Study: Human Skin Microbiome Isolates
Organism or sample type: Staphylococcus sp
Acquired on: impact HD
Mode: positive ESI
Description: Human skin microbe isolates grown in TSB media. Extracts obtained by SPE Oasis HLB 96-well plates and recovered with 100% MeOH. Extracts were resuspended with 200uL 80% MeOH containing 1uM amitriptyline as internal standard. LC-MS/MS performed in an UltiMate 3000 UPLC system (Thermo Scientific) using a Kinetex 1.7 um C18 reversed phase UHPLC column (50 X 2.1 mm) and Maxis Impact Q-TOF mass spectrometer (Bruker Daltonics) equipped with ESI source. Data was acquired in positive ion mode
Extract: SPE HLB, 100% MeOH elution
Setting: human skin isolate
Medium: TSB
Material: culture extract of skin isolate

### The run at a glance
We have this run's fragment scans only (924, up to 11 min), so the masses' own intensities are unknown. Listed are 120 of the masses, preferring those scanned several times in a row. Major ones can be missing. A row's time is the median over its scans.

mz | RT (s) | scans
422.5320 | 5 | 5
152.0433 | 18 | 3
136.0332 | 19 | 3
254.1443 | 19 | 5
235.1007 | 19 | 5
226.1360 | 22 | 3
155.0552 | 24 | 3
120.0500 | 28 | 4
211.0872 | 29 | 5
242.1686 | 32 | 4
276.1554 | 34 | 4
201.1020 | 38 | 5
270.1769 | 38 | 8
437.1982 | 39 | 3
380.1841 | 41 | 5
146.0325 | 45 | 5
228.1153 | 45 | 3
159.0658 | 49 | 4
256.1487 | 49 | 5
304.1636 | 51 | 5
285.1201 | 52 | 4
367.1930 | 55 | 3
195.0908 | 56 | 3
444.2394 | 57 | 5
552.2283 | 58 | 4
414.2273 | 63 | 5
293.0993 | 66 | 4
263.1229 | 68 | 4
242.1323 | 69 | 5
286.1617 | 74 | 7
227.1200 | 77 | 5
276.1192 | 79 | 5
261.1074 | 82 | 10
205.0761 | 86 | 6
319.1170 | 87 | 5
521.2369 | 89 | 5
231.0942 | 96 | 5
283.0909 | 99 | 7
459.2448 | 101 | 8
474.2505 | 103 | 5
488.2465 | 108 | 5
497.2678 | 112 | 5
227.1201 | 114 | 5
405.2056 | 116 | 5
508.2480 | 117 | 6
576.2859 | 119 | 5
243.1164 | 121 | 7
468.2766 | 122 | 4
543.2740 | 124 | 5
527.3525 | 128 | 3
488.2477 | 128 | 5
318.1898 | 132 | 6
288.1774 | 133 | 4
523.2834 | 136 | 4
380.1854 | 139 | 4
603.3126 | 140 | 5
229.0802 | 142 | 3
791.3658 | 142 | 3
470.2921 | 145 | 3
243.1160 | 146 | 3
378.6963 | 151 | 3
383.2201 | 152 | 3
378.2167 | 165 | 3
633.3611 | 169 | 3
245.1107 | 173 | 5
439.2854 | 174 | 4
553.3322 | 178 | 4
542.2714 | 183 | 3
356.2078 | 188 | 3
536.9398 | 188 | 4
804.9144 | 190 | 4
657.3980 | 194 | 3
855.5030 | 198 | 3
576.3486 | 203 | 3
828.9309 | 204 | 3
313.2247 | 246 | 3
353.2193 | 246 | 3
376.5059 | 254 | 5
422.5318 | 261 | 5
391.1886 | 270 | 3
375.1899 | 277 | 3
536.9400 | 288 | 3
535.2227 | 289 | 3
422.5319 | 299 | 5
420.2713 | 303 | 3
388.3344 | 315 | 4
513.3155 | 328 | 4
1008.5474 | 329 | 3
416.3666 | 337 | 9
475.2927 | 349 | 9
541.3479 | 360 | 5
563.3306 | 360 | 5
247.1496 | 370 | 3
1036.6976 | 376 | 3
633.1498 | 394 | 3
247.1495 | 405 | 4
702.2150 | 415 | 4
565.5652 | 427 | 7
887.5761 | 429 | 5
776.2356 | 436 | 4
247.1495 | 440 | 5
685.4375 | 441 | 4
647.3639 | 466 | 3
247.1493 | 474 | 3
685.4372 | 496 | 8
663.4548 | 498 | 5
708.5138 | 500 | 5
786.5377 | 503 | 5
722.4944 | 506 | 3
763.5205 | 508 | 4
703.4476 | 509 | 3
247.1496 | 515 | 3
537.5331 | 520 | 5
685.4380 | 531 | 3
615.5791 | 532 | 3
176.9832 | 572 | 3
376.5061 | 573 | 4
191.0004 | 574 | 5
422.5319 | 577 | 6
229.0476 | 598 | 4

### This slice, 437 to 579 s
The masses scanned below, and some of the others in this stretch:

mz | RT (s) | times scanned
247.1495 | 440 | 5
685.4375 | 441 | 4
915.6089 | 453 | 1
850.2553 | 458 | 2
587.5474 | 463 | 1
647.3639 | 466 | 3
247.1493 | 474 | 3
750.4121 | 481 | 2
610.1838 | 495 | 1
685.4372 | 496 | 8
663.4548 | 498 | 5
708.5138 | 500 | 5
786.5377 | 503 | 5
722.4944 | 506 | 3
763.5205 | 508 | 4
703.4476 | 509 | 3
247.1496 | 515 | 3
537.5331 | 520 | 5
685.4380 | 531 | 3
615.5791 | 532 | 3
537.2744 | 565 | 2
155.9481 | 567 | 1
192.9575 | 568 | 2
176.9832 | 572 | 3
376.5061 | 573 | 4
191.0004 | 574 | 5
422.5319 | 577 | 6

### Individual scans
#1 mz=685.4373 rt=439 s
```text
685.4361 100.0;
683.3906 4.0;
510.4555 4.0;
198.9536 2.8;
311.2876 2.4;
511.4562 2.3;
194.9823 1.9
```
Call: Tentative composition C37H67O7P2+. This scan alone may not settle the call.

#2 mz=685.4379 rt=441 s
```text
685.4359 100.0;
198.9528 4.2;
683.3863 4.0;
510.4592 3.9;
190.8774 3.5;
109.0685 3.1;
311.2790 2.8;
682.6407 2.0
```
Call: Tentative composition C37H67O7P2+. This scan alone may not settle the call.

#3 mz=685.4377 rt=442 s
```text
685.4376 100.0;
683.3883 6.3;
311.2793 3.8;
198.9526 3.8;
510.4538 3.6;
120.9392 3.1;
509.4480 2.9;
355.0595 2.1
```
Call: Tentative composition C37H67O7P2+. This scan alone may not settle the call.

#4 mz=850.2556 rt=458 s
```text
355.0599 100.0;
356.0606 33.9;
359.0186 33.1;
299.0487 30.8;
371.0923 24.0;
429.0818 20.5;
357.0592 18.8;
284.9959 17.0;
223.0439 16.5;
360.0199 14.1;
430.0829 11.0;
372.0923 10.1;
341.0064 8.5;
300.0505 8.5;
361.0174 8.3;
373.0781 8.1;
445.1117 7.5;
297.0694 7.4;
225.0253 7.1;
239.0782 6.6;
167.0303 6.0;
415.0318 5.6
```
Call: Tentative composition C42H44NO18+. This ion alone may not settle the call.
Peaks: m/z 223.0439 C7H11O8+ | m/z 284.9959 C6H7NO12+• | m/z 357.0592 C18H13O8+ | m/z 371.0923 C23H15O5+ | m/z 372.0923 C15H18NO10+ | m/z 429.0818 C21H17O10+ | m/z 430.0829 C13H20NO15+ | m/z 445.1117 C22H21O10+

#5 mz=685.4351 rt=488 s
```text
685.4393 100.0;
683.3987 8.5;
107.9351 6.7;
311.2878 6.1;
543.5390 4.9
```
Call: Tentative composition C42H63NaO4P+. This ion alone may not settle the call.

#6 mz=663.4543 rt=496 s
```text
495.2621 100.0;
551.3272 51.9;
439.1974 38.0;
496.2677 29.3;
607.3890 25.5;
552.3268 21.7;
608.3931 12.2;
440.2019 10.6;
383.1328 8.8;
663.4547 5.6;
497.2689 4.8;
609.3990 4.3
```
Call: Ion formula C42H64O4P+; adduct and structure open. This scan alone may not settle the call.

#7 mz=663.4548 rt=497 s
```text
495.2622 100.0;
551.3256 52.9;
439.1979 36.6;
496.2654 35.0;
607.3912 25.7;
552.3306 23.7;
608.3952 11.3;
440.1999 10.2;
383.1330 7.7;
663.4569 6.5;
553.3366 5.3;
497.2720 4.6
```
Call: Ion formula C42H64O4P+; adduct and structure open. This scan alone may not settle the call.

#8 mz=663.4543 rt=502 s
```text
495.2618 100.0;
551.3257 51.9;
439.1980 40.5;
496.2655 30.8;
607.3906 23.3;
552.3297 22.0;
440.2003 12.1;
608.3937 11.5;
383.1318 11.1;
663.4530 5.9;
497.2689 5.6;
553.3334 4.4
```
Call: Ion formula C42H64O4P+; adduct and structure open. This scan alone may not settle the call.

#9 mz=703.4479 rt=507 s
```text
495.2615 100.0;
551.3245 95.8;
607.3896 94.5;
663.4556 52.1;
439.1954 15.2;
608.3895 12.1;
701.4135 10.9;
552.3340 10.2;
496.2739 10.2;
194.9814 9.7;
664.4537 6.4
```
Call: Tentative composition C42H65NaO5P+.
Peaks: m/z 194.9814 C6H5NaO4P+ | m/z 496.2739 C30H41O4P+• | m/z 551.3245 C32H49NaO4P+ | m/z 552.3340 C32H50NaO4P+• | m/z 663.4556 C42H64O4P+

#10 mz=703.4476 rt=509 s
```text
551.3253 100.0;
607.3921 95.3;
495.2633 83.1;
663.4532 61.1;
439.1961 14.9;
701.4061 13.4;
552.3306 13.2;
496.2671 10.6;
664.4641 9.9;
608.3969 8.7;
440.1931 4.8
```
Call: Tentative composition C42H65NaO5P+.
Peaks: m/z 495.2633 C28H41NaO4P+ | m/z 551.3253 C32H49NaO4P+ | m/z 607.3921 C38H56O4P+

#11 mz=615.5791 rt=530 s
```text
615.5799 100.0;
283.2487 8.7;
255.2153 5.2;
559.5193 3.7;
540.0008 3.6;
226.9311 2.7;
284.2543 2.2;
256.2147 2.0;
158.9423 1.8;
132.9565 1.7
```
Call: Tentative composition C38H76N2NaO2+. This scan alone may not settle the call.

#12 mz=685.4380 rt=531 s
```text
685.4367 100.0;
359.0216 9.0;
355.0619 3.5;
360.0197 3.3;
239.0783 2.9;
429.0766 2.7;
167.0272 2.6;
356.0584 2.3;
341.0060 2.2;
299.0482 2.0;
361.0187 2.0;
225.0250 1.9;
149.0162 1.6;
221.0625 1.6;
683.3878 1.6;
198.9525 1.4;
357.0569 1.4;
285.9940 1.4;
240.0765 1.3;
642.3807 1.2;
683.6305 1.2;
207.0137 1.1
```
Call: Tentative composition C42H63NaO4P+. This ion alone may not settle the call.

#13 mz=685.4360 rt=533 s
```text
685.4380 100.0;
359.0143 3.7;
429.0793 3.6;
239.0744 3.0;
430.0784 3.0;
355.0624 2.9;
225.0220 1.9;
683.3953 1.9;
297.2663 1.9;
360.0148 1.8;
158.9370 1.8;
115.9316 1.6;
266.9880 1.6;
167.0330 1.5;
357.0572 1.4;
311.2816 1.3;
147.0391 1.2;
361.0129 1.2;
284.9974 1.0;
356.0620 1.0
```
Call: Ion formula C42H63NaO4P+; adduct and structure open. This ion alone may not settle the call.

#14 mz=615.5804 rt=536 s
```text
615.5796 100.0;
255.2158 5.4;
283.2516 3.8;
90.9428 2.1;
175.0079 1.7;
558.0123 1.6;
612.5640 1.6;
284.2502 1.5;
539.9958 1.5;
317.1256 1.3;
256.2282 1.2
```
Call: Tentative composition C38H76N2NaO2+. This scan alone may not settle the call.

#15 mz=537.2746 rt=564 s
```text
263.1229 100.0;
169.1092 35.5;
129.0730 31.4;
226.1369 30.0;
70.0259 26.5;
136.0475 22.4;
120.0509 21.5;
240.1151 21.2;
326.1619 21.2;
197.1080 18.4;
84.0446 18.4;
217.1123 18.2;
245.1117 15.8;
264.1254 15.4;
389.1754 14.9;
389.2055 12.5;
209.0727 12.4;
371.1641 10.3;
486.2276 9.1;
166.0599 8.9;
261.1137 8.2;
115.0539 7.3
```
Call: Low-mass fragments fit 115.0539 C9H7+, 84.0446 C4H6NO+. Often a marker: 84.0446 (glutamate or glutamine fragment); isomers are possible. No confident formula. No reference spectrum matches.

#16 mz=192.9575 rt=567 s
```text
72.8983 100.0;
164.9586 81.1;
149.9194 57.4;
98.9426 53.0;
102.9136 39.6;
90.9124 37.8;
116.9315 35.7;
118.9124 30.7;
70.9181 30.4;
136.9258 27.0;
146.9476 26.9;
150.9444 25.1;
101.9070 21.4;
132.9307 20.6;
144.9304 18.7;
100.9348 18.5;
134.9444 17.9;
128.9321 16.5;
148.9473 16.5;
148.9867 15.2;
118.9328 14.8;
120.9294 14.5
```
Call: Reads as inorganic or metal-containing ion.

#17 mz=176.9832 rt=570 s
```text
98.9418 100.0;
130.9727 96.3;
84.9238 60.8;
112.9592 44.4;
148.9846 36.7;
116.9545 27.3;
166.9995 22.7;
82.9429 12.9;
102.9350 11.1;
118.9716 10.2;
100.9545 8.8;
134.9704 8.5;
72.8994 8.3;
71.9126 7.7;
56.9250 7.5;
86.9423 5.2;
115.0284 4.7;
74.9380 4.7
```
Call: Reads as inorganic or metal-containing ion.

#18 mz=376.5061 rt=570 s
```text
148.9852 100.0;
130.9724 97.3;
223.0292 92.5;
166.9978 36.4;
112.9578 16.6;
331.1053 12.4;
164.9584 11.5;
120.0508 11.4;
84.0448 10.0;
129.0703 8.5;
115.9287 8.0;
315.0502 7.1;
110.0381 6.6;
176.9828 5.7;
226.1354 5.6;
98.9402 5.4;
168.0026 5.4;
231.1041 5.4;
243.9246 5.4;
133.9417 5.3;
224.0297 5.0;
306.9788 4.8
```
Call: Reads as inorganic or metal-containing ion. This scan alone may not settle the call.

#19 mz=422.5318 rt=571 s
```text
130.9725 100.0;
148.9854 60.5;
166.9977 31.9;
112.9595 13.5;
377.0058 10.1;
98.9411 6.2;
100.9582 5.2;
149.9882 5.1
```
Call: Reads as inorganic or metal-containing ion.

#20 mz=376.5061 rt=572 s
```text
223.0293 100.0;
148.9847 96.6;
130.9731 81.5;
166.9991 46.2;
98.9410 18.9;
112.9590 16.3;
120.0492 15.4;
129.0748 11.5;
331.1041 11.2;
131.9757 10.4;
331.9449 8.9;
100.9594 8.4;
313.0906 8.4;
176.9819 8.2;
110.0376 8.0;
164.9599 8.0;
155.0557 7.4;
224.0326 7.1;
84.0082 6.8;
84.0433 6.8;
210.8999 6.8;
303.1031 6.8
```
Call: Reads as inorganic or metal-containing ion. This scan alone may not settle the call.

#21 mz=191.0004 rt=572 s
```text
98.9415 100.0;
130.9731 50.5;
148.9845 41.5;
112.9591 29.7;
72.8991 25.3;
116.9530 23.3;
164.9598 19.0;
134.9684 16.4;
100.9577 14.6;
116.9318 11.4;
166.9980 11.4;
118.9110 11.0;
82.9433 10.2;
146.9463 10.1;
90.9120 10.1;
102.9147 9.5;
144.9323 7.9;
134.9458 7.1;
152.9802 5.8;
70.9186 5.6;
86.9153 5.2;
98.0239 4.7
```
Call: Reads as inorganic or metal-containing ion.

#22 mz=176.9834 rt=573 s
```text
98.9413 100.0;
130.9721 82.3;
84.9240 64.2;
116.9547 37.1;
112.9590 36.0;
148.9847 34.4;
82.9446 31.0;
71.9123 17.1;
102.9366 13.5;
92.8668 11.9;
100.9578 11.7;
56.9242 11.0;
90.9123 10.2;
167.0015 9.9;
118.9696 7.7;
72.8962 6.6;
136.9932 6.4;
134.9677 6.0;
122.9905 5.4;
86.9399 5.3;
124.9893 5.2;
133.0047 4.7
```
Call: Reads as inorganic or metal-containing ion.

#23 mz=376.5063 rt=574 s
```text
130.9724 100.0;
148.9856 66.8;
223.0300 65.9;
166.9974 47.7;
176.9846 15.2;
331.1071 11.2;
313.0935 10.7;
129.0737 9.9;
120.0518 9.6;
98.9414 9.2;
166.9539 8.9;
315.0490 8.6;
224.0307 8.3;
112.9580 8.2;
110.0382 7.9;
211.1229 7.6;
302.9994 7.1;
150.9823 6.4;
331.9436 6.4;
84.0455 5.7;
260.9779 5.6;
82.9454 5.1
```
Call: Reads as inorganic or metal-containing ion. This scan alone may not settle the call.

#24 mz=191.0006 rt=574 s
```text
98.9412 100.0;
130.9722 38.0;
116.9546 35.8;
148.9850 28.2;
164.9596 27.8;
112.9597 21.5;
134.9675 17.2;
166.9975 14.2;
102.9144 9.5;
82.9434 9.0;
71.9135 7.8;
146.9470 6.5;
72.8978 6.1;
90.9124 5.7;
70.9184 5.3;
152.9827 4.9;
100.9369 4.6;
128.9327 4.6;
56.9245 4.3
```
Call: Reads as inorganic or metal-containing ion.

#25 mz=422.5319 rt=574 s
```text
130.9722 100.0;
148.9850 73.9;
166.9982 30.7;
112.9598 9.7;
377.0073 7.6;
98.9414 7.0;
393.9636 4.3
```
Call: Reads as inorganic or metal-containing ion.

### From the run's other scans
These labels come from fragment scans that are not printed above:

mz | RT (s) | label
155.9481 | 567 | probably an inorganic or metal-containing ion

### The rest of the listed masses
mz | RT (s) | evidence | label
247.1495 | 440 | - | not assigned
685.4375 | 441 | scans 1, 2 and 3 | tentatively C37H67O7P2+
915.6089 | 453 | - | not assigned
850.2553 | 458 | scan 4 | tentatively C42H44NO18+
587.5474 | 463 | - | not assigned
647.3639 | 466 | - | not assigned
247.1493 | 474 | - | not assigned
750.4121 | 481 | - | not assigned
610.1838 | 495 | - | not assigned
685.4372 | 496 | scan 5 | tentatively C42H63NaO4P+
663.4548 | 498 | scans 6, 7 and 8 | probably C42H64O4P+
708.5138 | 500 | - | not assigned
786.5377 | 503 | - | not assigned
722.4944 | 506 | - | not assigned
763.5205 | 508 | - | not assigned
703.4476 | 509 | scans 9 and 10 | tentatively C42H65NaO5P+
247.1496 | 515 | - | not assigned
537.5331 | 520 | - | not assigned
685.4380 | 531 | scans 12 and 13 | tentatively C42H63NaO4P+
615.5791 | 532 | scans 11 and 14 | tentatively C38H76N2NaO2+
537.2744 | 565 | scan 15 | not assigned
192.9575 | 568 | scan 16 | probably an inorganic or metal-containing ion
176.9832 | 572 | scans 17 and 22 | probably an inorganic or metal-containing ion
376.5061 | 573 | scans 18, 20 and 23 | probably an inorganic or metal-containing ion
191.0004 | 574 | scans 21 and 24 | probably an inorganic or metal-containing ion
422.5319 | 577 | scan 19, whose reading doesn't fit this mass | not assigned